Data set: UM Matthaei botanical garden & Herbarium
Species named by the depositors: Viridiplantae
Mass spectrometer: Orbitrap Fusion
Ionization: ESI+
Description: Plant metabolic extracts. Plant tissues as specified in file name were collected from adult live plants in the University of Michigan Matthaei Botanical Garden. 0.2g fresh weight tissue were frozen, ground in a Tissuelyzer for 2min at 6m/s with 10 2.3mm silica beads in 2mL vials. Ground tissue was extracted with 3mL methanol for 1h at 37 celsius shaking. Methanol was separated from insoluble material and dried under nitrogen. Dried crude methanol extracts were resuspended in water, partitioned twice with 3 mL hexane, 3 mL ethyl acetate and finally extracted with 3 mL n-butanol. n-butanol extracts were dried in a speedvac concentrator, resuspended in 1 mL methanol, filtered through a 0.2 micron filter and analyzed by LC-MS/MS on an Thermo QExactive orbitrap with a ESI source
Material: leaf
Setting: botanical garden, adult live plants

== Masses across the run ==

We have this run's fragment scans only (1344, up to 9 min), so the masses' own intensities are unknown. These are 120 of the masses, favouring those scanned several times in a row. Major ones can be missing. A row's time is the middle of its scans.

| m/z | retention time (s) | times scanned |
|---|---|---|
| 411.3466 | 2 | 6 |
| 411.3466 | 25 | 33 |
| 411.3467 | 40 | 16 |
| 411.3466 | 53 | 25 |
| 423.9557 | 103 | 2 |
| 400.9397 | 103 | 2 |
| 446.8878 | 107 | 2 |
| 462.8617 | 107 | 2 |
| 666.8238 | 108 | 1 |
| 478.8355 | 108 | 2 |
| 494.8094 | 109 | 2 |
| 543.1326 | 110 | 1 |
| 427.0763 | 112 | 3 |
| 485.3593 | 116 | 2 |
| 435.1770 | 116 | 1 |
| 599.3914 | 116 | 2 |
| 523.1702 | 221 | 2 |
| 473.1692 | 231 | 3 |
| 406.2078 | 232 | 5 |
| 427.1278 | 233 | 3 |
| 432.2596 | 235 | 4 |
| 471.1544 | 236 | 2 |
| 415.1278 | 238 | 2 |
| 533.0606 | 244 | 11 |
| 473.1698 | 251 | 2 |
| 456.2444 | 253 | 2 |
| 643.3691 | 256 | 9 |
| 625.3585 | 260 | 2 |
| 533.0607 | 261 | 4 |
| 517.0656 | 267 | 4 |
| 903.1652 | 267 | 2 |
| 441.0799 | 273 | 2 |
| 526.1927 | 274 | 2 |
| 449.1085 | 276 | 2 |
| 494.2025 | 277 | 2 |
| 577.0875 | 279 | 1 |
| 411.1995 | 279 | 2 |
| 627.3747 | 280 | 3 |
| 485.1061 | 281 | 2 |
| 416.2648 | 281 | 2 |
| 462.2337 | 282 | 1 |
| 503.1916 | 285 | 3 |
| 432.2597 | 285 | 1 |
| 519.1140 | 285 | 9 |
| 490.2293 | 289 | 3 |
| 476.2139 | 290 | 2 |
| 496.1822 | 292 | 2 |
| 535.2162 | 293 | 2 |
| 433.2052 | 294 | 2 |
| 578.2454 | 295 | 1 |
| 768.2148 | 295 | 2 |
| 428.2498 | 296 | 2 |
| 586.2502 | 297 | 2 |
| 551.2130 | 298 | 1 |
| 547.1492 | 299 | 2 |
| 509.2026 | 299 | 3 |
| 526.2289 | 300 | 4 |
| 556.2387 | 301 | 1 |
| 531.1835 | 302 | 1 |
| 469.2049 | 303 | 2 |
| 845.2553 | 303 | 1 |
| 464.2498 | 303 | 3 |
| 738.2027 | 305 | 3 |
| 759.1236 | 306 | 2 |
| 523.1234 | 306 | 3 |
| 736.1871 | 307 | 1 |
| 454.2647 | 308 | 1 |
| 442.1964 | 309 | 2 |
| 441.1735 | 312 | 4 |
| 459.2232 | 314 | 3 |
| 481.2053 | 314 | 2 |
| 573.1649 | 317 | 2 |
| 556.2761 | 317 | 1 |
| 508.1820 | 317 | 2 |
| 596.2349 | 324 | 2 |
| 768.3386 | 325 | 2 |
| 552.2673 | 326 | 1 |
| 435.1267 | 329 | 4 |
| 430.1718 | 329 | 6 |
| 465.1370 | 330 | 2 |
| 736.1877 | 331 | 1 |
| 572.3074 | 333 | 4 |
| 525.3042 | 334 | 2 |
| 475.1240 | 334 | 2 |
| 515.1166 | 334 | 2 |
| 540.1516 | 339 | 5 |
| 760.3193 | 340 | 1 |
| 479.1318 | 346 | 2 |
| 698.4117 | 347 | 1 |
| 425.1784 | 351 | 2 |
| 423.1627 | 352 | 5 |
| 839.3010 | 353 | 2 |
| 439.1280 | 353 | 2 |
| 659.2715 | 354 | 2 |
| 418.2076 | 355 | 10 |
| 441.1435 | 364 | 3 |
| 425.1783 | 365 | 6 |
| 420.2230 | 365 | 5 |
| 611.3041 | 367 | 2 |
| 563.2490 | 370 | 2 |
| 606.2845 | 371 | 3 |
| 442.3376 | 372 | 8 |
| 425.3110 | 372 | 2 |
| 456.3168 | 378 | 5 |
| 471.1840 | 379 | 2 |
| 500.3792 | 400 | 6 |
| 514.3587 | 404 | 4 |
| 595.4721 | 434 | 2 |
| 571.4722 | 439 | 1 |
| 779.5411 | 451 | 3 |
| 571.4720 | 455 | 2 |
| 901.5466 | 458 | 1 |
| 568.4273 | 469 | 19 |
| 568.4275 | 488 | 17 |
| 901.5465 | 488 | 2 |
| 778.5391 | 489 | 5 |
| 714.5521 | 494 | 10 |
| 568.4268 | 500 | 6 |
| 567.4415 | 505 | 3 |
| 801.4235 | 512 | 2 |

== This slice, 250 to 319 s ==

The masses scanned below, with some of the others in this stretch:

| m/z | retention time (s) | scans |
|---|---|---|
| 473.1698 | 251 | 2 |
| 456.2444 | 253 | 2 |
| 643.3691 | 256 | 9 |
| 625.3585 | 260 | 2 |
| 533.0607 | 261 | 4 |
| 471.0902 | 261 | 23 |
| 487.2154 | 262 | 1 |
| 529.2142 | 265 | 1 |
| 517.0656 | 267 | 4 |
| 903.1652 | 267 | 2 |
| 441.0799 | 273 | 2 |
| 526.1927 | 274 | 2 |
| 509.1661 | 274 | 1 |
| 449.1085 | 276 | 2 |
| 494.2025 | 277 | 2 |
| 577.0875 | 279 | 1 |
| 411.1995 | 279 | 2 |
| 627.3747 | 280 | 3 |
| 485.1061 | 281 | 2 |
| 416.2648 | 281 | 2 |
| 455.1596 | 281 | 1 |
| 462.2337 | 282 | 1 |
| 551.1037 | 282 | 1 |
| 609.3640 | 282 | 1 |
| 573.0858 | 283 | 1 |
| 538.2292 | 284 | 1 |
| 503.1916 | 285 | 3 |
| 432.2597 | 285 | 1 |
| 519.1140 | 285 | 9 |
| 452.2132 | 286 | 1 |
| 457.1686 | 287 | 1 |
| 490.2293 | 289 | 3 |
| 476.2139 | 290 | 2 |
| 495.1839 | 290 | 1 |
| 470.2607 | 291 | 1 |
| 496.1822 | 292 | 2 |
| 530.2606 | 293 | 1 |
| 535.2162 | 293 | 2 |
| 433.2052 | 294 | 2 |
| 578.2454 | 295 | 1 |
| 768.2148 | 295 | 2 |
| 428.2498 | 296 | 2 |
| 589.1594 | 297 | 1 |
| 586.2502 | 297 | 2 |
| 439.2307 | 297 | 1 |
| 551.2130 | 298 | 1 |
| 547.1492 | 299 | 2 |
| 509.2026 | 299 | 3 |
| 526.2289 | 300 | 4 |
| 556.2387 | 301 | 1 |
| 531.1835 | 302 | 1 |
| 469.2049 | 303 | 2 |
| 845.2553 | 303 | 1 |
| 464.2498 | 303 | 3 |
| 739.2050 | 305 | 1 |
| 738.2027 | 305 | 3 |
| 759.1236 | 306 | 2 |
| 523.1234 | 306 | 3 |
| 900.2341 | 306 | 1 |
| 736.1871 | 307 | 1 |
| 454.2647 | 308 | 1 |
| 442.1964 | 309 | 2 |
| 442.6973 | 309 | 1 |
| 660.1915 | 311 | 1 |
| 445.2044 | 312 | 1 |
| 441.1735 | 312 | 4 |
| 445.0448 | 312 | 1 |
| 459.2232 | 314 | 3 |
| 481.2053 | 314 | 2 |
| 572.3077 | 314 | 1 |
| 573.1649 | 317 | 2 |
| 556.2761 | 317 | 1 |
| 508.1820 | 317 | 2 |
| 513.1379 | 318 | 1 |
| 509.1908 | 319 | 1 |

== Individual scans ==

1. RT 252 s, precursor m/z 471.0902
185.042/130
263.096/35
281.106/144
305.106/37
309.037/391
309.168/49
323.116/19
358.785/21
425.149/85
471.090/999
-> Tentative composition C21H20NaO11+. This scan alone may not settle the call.
Peak assignments: m/z 185.042 C6H10NaO5+; m/z 309.037 C15H10NaO6+; m/z 471.090 C21H20NaO11+ (precursor)
Chance of each structure for C21H20O11 [M+Na]+: Maritimetin-6-O-glucoside, O=C1C(=Cc2ccc(O)c(O)c2)Oc2c1ccc(OC1OC(CO)C(O)C(O)C1O)c2O 23%; O=C1C(=Cc2ccc(O)c(O)c2)Oc2cc(O)cc(OC3OC(CO)C(O)C(O)C3O)c21 5%; something else 72%

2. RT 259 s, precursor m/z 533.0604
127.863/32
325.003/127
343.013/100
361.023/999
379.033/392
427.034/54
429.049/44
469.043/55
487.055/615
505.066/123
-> Precursor loses CO to 505.066, CH2O2 to 487.055. Formula: undetermined. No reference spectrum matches.

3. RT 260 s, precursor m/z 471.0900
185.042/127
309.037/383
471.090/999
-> Ion C21H20NaO11+, likely [M+Na]+ of C21H20O11; structure open.
Peak assignments: m/z 185.042 C6H10NaO5+; m/z 309.037 C15H10NaO6+; m/z 471.090 C21H20NaO11+ (precursor)
Chance of each structure for C21H20O11 [M+Na]+: Maritimetin-6-O-glucoside, O=C1C(=Cc2ccc(O)c(O)c2)Oc2c1ccc(OC1OC(CO)C(O)C(O)C1O)c2O 13%; something else 87%

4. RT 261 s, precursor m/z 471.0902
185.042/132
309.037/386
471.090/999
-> Ion C21H20NaO11+, likely [M+Na]+ of C21H20O11; structure open.
Peak assignments: m/z 185.042 C6H10NaO5+; m/z 309.037 C15H10NaO6+; m/z 471.090 C21H20NaO11+ (precursor)
Chance of each structure for C21H20O11 [M+Na]+: Maritimetin-6-O-glucoside, O=C1C(=Cc2ccc(O)c(O)c2)Oc2c1ccc(OC1OC(CO)C(O)C(O)C1O)c2O 13%; something else 87%

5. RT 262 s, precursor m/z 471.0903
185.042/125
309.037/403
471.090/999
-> Ion C21H20NaO11+, likely [M+Na]+ of C21H20O11; structure open.
Peak assignments: m/z 185.042 C6H10NaO5+; m/z 309.037 C15H10NaO6+; m/z 471.090 C21H20NaO11+ (precursor)
Chance of each structure for C21H20O11 [M+Na]+: Maritimetin-6-O-glucoside, O=C1C(=Cc2ccc(O)c(O)c2)Oc2c1ccc(OC1OC(CO)C(O)C(O)C1O)c2O 13%; something else 87%

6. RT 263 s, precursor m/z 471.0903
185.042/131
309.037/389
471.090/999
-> Ion C21H20NaO11+, likely [M+Na]+ of C21H20O11; structure open.
Peak assignments: m/z 185.042 C6H10NaO5+; m/z 309.037 C15H10NaO6+; m/z 471.090 C21H20NaO11+ (precursor)
Chance of each structure for C21H20O11 [M+Na]+: Maritimetin-6-O-glucoside, O=C1C(=Cc2ccc(O)c(O)c2)Oc2c1ccc(OC1OC(CO)C(O)C(O)C1O)c2O 13%; something else 87%

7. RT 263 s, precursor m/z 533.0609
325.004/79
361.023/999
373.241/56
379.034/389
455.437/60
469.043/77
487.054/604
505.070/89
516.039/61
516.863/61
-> Ranked ion formulas (unconfirmed): C14H22NaO20+ 0.09. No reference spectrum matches.

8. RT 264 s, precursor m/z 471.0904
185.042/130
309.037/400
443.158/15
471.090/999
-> Ion C21H20NaO11+, likely [M+Na]+ of C21H20O11; structure open.
Peak assignments: m/z 185.042 C6H10NaO5+; m/z 309.037 C15H10NaO6+; m/z 471.090 C21H20NaO11+ (precursor)
Chance of each structure for C21H20O11 [M+Na]+: Maritimetin-6-O-glucoside, O=C1C(=Cc2ccc(O)c(O)c2)Oc2c1ccc(OC1OC(CO)C(O)C(O)C1O)c2O 13%; something else 87%

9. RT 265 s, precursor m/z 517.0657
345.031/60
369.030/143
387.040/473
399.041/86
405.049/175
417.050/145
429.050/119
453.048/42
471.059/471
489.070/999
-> Precursor loses CO to 489.070. Ranked ion formulas (unconfirmed): C14H22NaO19+ 0.52. The first would be C14H22O19 as [M+Na]+. Under C14H22NaO19+: assigned product ions: 489.070 C13H22NaO18+, 471.059 C13H20NaO17+, 453.048 C13H18NaO16+, 417.050 C10H18NaO16+, 399.041 C12H15O15+, 369.030 C11H13O14+, 345.031 C9H13O14+. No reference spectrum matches.

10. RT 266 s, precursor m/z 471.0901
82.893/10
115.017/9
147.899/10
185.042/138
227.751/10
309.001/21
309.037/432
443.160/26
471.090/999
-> Ion C21H20NaO11+, likely [M+Na]+ of C21H20O11; structure open.
Peak assignments: m/z 185.042 C6H10NaO5+; m/z 309.037 C15H10NaO6+; m/z 471.090 C21H20NaO11+ (precursor)
Chance of each structure for C21H20O11 [M+Na]+: Maritimetin-6-O-glucoside, O=C1C(=Cc2ccc(O)c(O)c2)Oc2c1ccc(OC1OC(CO)C(O)C(O)C1O)c2O 13%; something else 87%

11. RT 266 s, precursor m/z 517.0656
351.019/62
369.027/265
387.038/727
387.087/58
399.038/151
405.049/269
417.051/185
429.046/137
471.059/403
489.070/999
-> Precursor loses CO to 489.070, CH2O2 to 471.059. Ranked ion formulas (unconfirmed): C24H22ClN2O5S2+ 0.13. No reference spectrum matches.

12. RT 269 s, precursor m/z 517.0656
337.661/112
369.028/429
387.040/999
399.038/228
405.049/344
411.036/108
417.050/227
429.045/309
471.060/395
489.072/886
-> Precursor loses CO to 489.072, CH2O2 to 471.060. Ranked ion formulas (unconfirmed): C20H21O14S+ 0.13. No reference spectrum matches.

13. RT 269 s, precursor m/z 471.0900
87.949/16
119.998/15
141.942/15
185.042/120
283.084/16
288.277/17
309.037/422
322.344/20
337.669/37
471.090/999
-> Composition C21H20NaO11+; not identified further. This scan alone may not settle the call.
Peak assignments: m/z 185.042 C6H10NaO5+; m/z 309.037 C15H10NaO6+; m/z 471.090 C21H20NaO11+ (precursor)
Chance of each structure for C21H20O11 [M+Na]+: Maritimetin-6-O-glucoside, O=C1C(=Cc2ccc(O)c(O)c2)Oc2c1ccc(OC1OC(CO)C(O)C(O)C1O)c2O 34%; O=C1C(=Cc2ccc(O)c(O)c2)Oc2cc(O)cc(OC3OC(CO)C(O)C(O)C3O)c21 7%; kaempferol 3-O-glucofuranoside, O=c1c(OC2OC(C(O)CO)C(O)C2O)c(-c2ccc(O)cc2)oc2cc(O)cc(O)c12 3%; something else 56%

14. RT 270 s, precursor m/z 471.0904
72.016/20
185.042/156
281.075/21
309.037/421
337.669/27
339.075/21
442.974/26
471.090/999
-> Ion C21H20NaO11+, likely [M+Na]+ of C21H20O11; structure open.
Peak assignments: m/z 185.042 C6H10NaO5+; m/z 309.037 C15H10NaO6+; m/z 471.090 C21H20NaO11+ (precursor)
Chance of each structure for C21H20O11 [M+Na]+: Maritimetin-6-O-glucoside, O=C1C(=Cc2ccc(O)c(O)c2)Oc2c1ccc(OC1OC(CO)C(O)C(O)C1O)c2O 12%; something else 88%

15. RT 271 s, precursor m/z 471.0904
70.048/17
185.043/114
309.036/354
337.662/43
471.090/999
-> Ion C21H20NaO11+, likely [M+Na]+ of C21H20O11; structure open.
Peak assignments: m/z 185.043 C6H10NaO5+; m/z 309.036 C15H10NaO6+; m/z 471.090 C21H20NaO11+ (precursor)
Chance of each structure for C21H20O11 [M+Na]+: Maritimetin-6-O-glucoside, O=C1C(=Cc2ccc(O)c(O)c2)Oc2c1ccc(OC1OC(CO)C(O)C(O)C1O)c2O 13%; something else 87%

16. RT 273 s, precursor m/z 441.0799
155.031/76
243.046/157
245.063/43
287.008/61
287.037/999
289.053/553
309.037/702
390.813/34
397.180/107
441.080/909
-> Likely Juglanin, O=c1c(OC2OC(CO)C(O)C2O)c(-c2ccc(O)cc2)oc2cc(O)cc(O)c12 or a close isomer (C20H18O10, [M+Na]+).
Peak assignments: m/z 155.031 C5H8NaO4+; m/z 287.037 C9H12NaO9+; m/z 309.037 C15H10NaO6+; m/z 441.080 C20H18NaO10+ (precursor)
Chance of each structure for C20H18O10 [M+Na]+: Juglanin, O=c1c(OC2OC(CO)C(O)C2O)c(-c2ccc(O)cc2)oc2cc(O)cc(O)c12 18%; something else 82%

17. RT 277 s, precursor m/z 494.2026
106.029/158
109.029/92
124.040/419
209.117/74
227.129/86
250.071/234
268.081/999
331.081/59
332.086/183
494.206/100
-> Ion C24H32NO10+, likely [M+H]+ of C24H31NO10; structure open. Likely class: Fatty Acyls.
Peak assignments: m/z 106.029 C6H4NO+; m/z 109.029 C6H5O2+; m/z 124.040 C6H6NO2+; m/z 209.117 C12H17O3+; m/z 227.129 C12H19O4+; m/z 250.071 C12H12NO5+; m/z 268.081 C12H14NO6+; m/z 494.206 C24H32NO10+ (precursor)
Chance of each structure for C24H31NO10 [M+H]+: O=C(O)CC1CCC(=O)C1CC=CCCOC1OC(COC(=O)c2cccnc2)C(O)C(O)C1O (in silico) 19%; something else 81%

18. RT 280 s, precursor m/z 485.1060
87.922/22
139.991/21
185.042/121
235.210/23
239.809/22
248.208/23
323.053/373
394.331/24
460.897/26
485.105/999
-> [M+Na]+ of C22H22O11; a weak lead is Tectoridin, COc1c(OC2OC(CO)C(O)C(O)C2O)cc2occ(-c3ccc(O)cc3)c(=O)c2c1O or something close to it.
Peak assignments: m/z 185.042 C6H10NaO5+; m/z 323.053 C16H12NaO6+; m/z 485.105 C22H22NaO11+ (precursor)
Chance of each structure for C22H22O11 [M+Na]+: Tectoridin, COc1c(OC2OC(CO)C(O)C(O)C2O)cc2occ(-c3ccc(O)cc3)c(=O)c2c1O 49%; something else 51%

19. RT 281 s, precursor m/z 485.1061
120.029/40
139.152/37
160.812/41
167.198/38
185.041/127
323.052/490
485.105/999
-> [M+Na]+ of C22H22O11; a weak lead is Tectoridin, COc1c(OC2OC(CO)C(O)C(O)C2O)cc2occ(-c3ccc(O)cc3)c(=O)c2c1O or something close to it.
Peak assignments: m/z 185.041 C6H10NaO5+; m/z 323.052 C16H12NaO6+; m/z 485.105 C22H22NaO11+ (precursor)
Chance of each structure for C22H22O11 [M+Na]+: Tectoridin, COc1c(OC2OC(CO)C(O)C(O)C2O)cc2occ(-c3ccc(O)cc3)c(=O)c2c1O 49%; Cc1cc(O)c2c(c1OC1OC(CO)C(O)C(O)C1O)C(=O)c1c(cc(O)c(C)c1O)C2=O 4%; something else 47%

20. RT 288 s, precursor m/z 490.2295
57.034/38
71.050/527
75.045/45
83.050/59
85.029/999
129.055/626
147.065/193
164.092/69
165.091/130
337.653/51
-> [M+NH4]+ of C22H32O11; a weak lead is Eugenol rutinoside, C=CCc1ccc(OC2OC(COC3OC(C)C(O)C(O)C3O)C(O)C(O)C2O)c(OC)c1 or something close to it.
Peak assignments: m/z 71.050 C4H7O+; m/z 75.045 C3H7O2+; m/z 83.050 C5H7O+; m/z 85.029 C4H5O2+; m/z 129.055 C6H9O3+; m/z 147.065 C6H11O4+; m/z 164.092 C6H14NO4+; m/z 165.091 C10H13O2+
Chance of each structure for C22H32O11 [M+NH4]+: Eugenol rutinoside, C=CCc1ccc(OC2OC(COC3OC(C)C(O)C(O)C3O)C(O)C(O)C2O)c(OC)c1 35%; something else 65%

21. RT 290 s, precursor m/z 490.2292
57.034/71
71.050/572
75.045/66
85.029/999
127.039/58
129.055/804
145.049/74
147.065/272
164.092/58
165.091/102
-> [M+NH4]+ of C22H32O11; a weak lead is Eugenol rutinoside, C=CCc1ccc(OC2OC(COC3OC(C)C(O)C(O)C3O)C(O)C(O)C2O)c(OC)c1 or something close to it.
Peak assignments: m/z 57.034 C3H5O+; m/z 71.050 C4H7O+; m/z 75.045 C3H7O2+; m/z 85.029 C4H5O2+; m/z 127.039 C6H7O3+; m/z 129.055 C6H9O3+; m/z 145.049 C6H9O4+; m/z 147.065 C6H11O4+; m/z 164.092 C6H14NO4+; m/z 165.091 C10H13O2+
Chance of each structure for C22H32O11 [M+NH4]+: Eugenol rutinoside, C=CCc1ccc(OC2OC(COC3OC(C)C(O)C(O)C3O)C(O)C(O)C2O)c(OC)c1 35%; something else 65%

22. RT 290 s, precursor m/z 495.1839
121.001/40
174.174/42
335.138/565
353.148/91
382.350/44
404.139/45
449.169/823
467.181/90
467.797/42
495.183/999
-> Appears at about the same time as scan 20, and the two masses fit one molecule, C22H32O11, as [M+NH4]+ there and [M+Na]+ here. That would make the ion C22H32NaO11+.

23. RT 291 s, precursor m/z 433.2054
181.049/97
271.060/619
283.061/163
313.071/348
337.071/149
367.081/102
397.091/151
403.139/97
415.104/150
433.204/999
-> Composition C18H34NaO10+; not identified further. Another ion of the same compound would help confirm this. Much of the strong signal is not assigned to this ion.

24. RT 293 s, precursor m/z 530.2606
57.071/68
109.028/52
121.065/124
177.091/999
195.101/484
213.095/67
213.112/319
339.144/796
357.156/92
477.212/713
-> By mass alone: 121.065 C8H9O+, 109.028 C6H5O2+. Formula: undetermined. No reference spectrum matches.

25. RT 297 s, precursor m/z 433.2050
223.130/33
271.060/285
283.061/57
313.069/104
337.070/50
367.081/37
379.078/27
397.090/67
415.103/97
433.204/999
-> Composition C18H34NaO10+; not identified further. Another ion of the same compound would help confirm this.

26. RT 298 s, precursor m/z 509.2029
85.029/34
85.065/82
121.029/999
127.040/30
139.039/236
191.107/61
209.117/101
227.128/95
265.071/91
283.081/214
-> Ion C25H33O11+, likely [M+H]+ of C25H32O11; structure open. Likely class: Fatty Acyls.
Peak assignments: m/z 85.065 C5H9O+; m/z 121.029 C7H5O2+; m/z 139.039 C7H7O3+; m/z 191.107 C12H15O2+; m/z 209.117 C12H17O3+; m/z 227.128 C12H19O4+; m/z 265.071 C13H13O6+; m/z 283.081 C13H15O7+
Chance of each structure for C25H32O11 [M+H]+: O=C(O)CC1CCC(=O)C1CC=CCCOC1OC(COC(=O)c2ccc(O)cc2)C(O)C(O)C1O (in silico) 17%; something else 83%

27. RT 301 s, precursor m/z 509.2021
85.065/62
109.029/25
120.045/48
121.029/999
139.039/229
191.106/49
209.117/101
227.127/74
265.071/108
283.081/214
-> Ion C25H33O11+, likely [M+H]+ of C25H32O11; structure open.
Peak assignments: m/z 85.065 C5H9O+; m/z 121.029 C7H5O2+; m/z 139.039 C7H7O3+; m/z 191.106 C12H15O2+; m/z 209.117 C12H17O3+; m/z 265.071 C13H13O6+; m/z 283.081 C13H15O7+
Chance of each structure for C25H32O11 [M+H]+: O=C(O)CC1CCC(=O)C1CC=CCCOC1OC(COC(=O)c2ccc(O)cc2)C(O)C(O)C1O (in silico) 17%; something else 83%

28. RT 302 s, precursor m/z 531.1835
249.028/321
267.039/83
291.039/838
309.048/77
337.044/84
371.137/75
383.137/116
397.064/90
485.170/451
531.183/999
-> Appears at about the same time as scan 26, and the two masses fit one molecule, C25H32O11, as [M+H]+ there and [M+Na]+ here. That would make the ion C25H32NaO11+.

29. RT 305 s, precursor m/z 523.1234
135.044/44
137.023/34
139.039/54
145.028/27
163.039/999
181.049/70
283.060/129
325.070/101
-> Ion C27H23O11+, likely [M+H]+ of C27H22O11; structure open.
Peak assignments: m/z 135.044 C8H7O2+; m/z 139.039 C7H7O3+; m/z 163.039 C9H7O3+; m/z 181.049 C9H9O4+; m/z 283.060 C16H11O5+; m/z 325.070 C18H13O6+

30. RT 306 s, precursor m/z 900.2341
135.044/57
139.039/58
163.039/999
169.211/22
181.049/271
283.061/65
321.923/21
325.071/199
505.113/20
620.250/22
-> Tentative composition C45H42NO19+.
Peak assignments: m/z 135.044 C8H7O2+; m/z 139.039 C7H7O3+; m/z 163.039 C9H7O3+; m/z 181.049 C9H9O4+; m/z 283.061 C16H11O5+; m/z 325.071 C18H13O6+

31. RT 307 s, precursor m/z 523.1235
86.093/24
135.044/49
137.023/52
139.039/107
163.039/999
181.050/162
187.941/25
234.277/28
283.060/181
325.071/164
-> Ion C27H23O11+, likely [M+H]+ of C27H22O11; structure open.
Peak assignments: m/z 135.044 C8H7O2+; m/z 137.023 C7H5O3+; m/z 139.039 C7H7O3+; m/z 163.039 C9H7O3+; m/z 181.050 C9H9O4+; m/z 283.060 C16H11O5+; m/z 325.071 C18H13O6+

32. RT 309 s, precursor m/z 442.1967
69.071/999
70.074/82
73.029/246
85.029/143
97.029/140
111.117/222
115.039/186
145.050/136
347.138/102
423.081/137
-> By mass alone: 145.050 C6H9O4+, 115.039 C5H7O3+, 111.117 C8H15+, 97.029 C5H5O2+, 85.029 C4H5O2+. Formula: undetermined. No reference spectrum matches.

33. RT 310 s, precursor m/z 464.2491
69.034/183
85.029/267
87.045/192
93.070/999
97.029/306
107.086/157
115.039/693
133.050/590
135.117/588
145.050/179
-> Ion C21H38NO10+, likely [M+NH4]+ of C21H34O10; structure open. Likely class: Prenol lipids.
Peak assignments: m/z 69.034 C4H5O+; m/z 85.029 C4H5O2+; m/z 87.045 C4H7O2+; m/z 93.070 C7H9+; m/z 97.029 C5H5O2+; m/z 107.086 C8H11+; m/z 115.039 C5H7O3+; m/z 133.050 C5H9O4+; m/z 135.117 C10H15+; m/z 145.050 C6H9O4+
Chance of each structure for C21H34O10 [M+NH4]+: CC1(C)C2CC=C(COC3OC(COC4OCC(O)(CO)C4O)C(O)C(O)C3O)C1C2 7%; CC1(C)C2CC=C(COC3OC(COC4OC(CO)C(O)C4O)C(O)C(O)C3O)C1C2 6%; CC1(C)C2C=C(COC3OC(COC4OCC(O)(CO)C4O)C(O)C(O)C3O)CC1C2 6%; CC1(C)C2CC=C(COC3OC(COC4OCC(O)C(O)C4O)C(O)C(O)C3O)C1C2 5%; something else 76%

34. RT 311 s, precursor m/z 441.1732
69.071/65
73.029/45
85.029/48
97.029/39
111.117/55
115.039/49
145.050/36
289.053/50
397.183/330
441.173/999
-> Ion C19H30NaO10+, likely [M+Na]+ of C19H30O10; structure open. This scan alone may not settle the call.
Peak assignments: m/z 69.071 C5H9+; m/z 73.029 C3H5O2+; m/z 85.029 C4H5O2+; m/z 97.029 C5H5O2+; m/z 111.117 C8H15+; m/z 115.039 C5H7O3+; m/z 145.050 C6H9O4+; m/z 289.053 C9H14NaO9+; m/z 397.183 C18H30NaO8+; m/z 441.173 C19H30NaO10+ (precursor)
Chance of each structure for C19H30O10 [M+Na]+: CC(C)C1=CC(OC2OC(COC(=O)CC(=O)O)C(O)C(O)C2O)C(C)(O)CC1 15%; C=CC(C)(O)CCC=C(C)COC1OC(COC(=O)CC(=O)O)C(O)C(O)C1O (in silico) 4%; something else 81%

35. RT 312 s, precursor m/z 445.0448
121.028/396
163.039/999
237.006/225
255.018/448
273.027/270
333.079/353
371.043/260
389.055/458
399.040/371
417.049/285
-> Precursor loses CO to 417.049, CH2O2 to 399.040. Ranked ion formulas (unconfirmed): C17H17O12S+ 0.64. The first would be C17H16O12S as [M+H]+. Under C17H17O12S+: fragment formulas: 417.049 C16H17O11S+, 399.040 C16H15O10S+, 389.055 C15H17O10S+, 371.043 C15H15O9S+, 255.018 C7H11O8S+, 237.006 C7H9O7S+, 163.039 C9H7O3+, 121.028 C7H5O2+. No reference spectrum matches.

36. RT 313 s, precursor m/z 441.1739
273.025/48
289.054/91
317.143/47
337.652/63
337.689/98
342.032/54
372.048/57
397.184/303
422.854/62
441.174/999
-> Tentative composition C19H30NaO10+.

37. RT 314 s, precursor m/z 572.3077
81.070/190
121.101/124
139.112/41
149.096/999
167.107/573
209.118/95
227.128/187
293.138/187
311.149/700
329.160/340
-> Ion C28H46NO11+, likely [M+NH4]+ of C28H42O11; structure open. Likely class: Saccharolipids.
Peak assignments: m/z 81.070 C6H9+; m/z 121.101 C9H13+; m/z 139.112 C9H15O+; m/z 149.096 C10H13O+; m/z 167.107 C10H15O2+; m/z 209.118 C12H17O3+; m/z 227.128 C12H19O4+; m/z 311.149 C16H23O6+; m/z 329.160 C16H25O7+
Chance of each structure for C28H42O11 [M+NH4]+: CC(C)(O)C1CC=C(C(=O)OCC2OC(OCCC=CCC3C(=O)CCC3CC(=O)O)C(O)C(O)C2O)CC1 44%; something else 56%

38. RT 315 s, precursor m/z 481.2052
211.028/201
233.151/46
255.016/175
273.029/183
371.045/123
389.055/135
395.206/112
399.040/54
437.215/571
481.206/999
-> Composition C22H34NaO10+; not identified further. This scan alone may not settle the call.

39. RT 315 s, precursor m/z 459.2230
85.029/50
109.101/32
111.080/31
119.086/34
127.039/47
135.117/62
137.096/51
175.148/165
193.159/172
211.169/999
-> Composition C22H35O10+; not identified further. Likely class: Fatty Acyls.
Peak assignments: m/z 85.029 C4H5O2+; m/z 127.039 C6H7O3+; m/z 135.117 C10H15+; m/z 137.096 C9H13O+; m/z 175.148 C13H19+; m/z 193.159 C13H21O+; m/z 211.169 C13H23O2+

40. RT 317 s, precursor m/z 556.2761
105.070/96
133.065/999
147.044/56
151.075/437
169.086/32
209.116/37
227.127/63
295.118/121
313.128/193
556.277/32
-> Tentative composition C27H42NO11+. This scan alone may not settle the call.
Peak assignments: m/z 105.070 C8H9+; m/z 133.065 C9H9O+; m/z 147.044 C9H7O2+; m/z 151.075 C9H11O2+; m/z 227.127 C12H19O4+; m/z 295.118 C15H19O6+; m/z 313.128 C15H21O7+; m/z 556.277 C27H42NO11+ (precursor)

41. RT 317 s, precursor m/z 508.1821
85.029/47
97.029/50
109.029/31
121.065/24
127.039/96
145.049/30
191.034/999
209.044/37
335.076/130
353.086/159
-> Ion C24H30NO11+, likely [M+NH4]+ of C24H26O11; structure open.
Peak assignments: m/z 85.029 C4H5O2+; m/z 97.029 C5H5O2+; m/z 127.039 C6H7O3+; m/z 191.034 C10H7O4+; m/z 335.076 C16H15O8+; m/z 353.086 C16H17O9+

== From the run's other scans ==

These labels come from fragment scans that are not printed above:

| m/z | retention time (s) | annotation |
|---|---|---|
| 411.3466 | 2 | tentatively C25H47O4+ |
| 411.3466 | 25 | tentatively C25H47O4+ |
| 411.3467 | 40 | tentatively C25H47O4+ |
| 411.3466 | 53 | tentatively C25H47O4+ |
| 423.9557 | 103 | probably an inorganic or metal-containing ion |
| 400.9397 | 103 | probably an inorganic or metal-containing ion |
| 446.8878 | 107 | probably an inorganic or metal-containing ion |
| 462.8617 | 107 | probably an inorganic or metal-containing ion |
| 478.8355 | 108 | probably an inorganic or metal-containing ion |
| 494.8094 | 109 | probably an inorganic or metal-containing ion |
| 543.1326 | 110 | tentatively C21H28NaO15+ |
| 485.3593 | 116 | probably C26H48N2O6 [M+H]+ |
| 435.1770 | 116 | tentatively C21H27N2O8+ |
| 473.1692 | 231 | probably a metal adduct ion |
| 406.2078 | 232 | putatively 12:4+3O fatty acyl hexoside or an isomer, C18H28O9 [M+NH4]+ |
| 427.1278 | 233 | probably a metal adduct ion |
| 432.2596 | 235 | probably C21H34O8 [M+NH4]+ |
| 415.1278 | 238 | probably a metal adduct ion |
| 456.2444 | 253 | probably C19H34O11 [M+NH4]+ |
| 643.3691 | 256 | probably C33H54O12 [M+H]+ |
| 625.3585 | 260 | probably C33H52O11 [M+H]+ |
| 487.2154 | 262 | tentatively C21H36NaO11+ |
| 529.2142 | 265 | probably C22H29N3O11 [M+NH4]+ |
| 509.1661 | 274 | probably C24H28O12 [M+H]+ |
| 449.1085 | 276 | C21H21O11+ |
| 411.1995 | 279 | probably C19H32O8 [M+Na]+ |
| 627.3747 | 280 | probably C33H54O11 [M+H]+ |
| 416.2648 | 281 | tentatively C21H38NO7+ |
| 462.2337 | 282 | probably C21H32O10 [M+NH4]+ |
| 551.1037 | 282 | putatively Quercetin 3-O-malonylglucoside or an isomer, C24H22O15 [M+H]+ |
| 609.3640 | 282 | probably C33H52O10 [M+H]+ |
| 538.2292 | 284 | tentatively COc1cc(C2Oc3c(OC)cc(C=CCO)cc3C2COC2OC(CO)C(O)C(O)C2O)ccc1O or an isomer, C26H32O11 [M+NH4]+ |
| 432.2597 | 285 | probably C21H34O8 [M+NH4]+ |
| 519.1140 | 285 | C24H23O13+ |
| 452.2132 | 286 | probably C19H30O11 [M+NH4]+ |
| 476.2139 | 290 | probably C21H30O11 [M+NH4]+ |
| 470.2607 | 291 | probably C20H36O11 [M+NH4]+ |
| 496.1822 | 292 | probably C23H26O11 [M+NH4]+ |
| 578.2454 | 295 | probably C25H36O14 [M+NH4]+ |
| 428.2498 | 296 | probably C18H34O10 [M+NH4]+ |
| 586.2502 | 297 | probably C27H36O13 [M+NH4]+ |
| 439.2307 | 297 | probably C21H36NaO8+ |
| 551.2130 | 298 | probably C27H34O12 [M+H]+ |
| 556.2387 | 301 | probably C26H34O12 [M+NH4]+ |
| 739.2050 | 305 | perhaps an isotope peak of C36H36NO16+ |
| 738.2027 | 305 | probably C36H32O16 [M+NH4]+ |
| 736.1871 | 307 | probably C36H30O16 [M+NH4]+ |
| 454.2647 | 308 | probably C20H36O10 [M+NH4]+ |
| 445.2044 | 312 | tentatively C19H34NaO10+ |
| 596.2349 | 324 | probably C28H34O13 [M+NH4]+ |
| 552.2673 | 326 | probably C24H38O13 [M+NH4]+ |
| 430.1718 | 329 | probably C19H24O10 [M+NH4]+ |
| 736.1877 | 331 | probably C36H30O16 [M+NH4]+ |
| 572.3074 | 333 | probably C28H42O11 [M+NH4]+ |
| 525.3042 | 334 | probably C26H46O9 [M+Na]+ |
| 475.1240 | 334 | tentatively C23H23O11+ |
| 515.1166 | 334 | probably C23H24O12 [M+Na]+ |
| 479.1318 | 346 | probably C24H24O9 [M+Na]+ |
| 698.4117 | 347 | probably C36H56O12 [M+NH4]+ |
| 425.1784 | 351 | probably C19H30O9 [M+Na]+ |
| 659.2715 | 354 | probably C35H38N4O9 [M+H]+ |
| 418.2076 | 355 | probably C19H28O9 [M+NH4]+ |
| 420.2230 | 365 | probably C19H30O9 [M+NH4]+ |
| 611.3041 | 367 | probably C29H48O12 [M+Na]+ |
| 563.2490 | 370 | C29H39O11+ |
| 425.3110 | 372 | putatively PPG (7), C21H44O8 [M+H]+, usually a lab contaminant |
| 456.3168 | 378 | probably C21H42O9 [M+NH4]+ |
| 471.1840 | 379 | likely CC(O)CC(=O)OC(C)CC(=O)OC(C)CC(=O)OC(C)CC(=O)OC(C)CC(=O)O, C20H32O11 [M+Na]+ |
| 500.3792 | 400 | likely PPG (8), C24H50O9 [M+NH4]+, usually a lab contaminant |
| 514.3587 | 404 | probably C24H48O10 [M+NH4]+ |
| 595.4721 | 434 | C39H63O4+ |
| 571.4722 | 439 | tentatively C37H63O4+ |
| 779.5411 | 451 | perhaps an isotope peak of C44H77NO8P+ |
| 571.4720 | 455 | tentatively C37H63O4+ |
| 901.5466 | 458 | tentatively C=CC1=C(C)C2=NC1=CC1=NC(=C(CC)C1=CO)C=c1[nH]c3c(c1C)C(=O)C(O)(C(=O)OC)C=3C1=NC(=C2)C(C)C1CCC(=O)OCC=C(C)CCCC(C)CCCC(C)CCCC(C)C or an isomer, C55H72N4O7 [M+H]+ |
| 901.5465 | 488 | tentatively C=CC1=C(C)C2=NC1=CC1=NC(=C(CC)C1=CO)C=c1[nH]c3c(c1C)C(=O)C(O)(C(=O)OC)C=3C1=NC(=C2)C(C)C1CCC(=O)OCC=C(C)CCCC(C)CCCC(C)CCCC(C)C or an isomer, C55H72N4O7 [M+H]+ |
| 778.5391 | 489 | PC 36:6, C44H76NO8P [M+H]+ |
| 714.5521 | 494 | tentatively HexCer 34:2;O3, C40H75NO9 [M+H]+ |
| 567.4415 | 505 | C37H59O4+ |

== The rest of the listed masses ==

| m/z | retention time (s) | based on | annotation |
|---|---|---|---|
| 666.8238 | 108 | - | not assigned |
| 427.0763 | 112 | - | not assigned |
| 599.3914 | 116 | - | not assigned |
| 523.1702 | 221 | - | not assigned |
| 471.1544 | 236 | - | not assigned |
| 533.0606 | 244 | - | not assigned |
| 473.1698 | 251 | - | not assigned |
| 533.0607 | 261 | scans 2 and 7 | not assigned |
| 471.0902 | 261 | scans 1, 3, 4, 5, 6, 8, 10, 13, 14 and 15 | probably C21H20O11 [M+Na]+ |
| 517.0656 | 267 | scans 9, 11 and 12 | not assigned |
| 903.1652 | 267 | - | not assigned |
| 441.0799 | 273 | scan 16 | likely Juglanin or an isomer, C20H18O10 [M+Na]+ |
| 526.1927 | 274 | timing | probably [M+NH4]+ of the molecule that gives 509.1661 (C24H28O12) |
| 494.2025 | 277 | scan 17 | probably C24H31NO10 [M+H]+ |
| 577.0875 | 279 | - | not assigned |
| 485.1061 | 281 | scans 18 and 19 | tentatively Tectoridin or an isomer, C22H22O11 [M+Na]+ |
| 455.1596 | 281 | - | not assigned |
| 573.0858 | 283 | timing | probably [M+Na]+ of the molecule that gives 551.1037 (putatively Quercetin 3-O-malonylglucoside or an isomer) |
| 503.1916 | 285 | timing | probably [M+H-H2O]+ of the molecule that gives 538.2292 (C26H32O11) |
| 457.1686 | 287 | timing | probably [M+Na]+ of the molecule that gives 452.2132 (C19H30O11) |
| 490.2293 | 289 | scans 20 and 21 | tentatively Eugenol rutinoside or an isomer, C22H32O11 [M+NH4]+ |
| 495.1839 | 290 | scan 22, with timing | probably [M+Na]+ of the molecule that gives 490.2293 (tentatively Eugenol rutinoside or an isomer) |
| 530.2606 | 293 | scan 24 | not assigned |
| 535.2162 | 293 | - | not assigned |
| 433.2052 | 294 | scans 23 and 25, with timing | probably [M+Na]+ of the molecule that gives 428.2498 (C18H34O10) |
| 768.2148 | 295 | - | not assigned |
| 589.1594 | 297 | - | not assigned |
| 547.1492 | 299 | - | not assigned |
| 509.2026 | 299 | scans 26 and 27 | probably C25H32O11 [M+H]+ |
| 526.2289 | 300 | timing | probably [M+NH4]+ of the molecule that gives 509.2026 (C25H32O11) |
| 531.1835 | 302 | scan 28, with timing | probably [M+Na]+ of the molecule that gives 509.2026 (C25H32O11) |
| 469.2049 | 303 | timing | probably [M+Na]+ of the molecule that gives 464.2498 (C21H34O10) |
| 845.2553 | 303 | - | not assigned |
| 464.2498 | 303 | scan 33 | probably C21H34O10 [M+NH4]+ |
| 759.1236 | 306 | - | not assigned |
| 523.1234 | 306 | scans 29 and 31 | probably C27H22O11 [M+H]+ |
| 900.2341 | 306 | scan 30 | tentatively C45H42NO19+ |
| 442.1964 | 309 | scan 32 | not assigned |
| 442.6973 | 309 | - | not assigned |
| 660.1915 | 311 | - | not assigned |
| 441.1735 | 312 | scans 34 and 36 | probably C19H30O10 [M+Na]+ |
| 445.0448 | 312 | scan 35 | not assigned |
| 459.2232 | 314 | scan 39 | C22H35O10+ |
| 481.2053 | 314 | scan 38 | probably C22H34NaO10+ |
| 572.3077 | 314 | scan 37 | probably C28H42O11 [M+NH4]+ |
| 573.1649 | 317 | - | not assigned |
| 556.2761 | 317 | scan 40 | tentatively C27H42NO11+ |
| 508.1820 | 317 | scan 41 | probably C24H26O11 [M+NH4]+ |
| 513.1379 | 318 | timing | probably [M+Na]+ of the molecule that gives 508.1820 (C24H26O11) |
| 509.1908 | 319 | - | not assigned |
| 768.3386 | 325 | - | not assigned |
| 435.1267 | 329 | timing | probably [M+Na]+ of the molecule that gives 430.1718 (C19H24O10) |
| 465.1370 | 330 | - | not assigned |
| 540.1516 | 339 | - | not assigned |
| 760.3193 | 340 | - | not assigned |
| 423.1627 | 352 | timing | probably [M+Na]+ of the molecule that gives 418.2076 (C19H28O9) |
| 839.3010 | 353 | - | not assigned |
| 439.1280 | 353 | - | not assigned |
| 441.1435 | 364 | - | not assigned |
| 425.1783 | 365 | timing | probably [M+Na]+ of the molecule that gives 420.2230 (C19H30O9) |
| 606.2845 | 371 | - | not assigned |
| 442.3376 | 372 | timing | probably [M+NH4]+ of the molecule that gives 425.3110 (putatively PPG (7)), usually a lab contaminant |
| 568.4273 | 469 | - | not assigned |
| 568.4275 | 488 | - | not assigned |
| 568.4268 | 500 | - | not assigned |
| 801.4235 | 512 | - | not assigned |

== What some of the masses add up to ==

- At 274 s, 2 masses probably come from one molecule, C24H28O12: 509.1661 [M+H]+ and 526.1927 [M+NH4]+.
- At 282 s, 2 masses probably come from one molecule, putatively Quercetin 3-O-malonylglucoside or an isomer (C24H22O15): 551.1037 [M+H]+ and 573.0858 [M+Na]+.
- At 284 s, 2 masses probably come from one molecule, tentatively COc1cc(C2Oc3c(OC)cc(C=CCO)cc3C2COC2OC(CO)C(O)C(O)C2O)ccc1O or an isomer (C26H32O11): 538.2292 [M+NH4]+ and 503.1916 [M+H-H2O]+.
- At 286 s, 2 masses probably come from one molecule, C19H30O11: 452.2132 [M+NH4]+ and 457.1686 [M+Na]+.
- At 289 s, 2 masses probably come from one molecule, tentatively Eugenol rutinoside or an isomer (C22H32O11): 490.2293 [M+NH4]+ and 495.1839 [M+Na]+.
- At 296 s, 2 masses probably come from one molecule, C18H34O10: 428.2498 [M+NH4]+ and 433.2052 [M+Na]+.
- At 299 s, 3 masses probably come from one molecule, C25H32O11: 509.2026 [M+H]+, 531.1835 [M+Na]+ and 526.2289 [M+NH4]+.
- At 303 s, 2 masses probably come from one molecule, C21H34O10: 464.2498 [M+NH4]+ and 469.2049 [M+Na]+.
- At 317 s, 2 masses probably come from one molecule, C24H26O11: 508.1820 [M+NH4]+ and 513.1379 [M+Na]+.
- At 329 s, 2 masses probably come from one molecule, C19H24O10: 430.1718 [M+NH4]+ and 435.1267 [M+Na]+.
- At 355 s, 2 masses probably come from one molecule, C19H28O9: 418.2076 [M+NH4]+ and 423.1627 [M+Na]+.
- At 365 s, 2 masses probably come from one molecule, C19H30O9: 420.2230 [M+NH4]+ and 425.1783 [M+Na]+.
- At 372 s, 2 masses probably come from one molecule, putatively PPG (7) (C21H44O8), usually a lab contaminant: 425.3110 [M+H]+ and 442.3376 [M+NH4]+.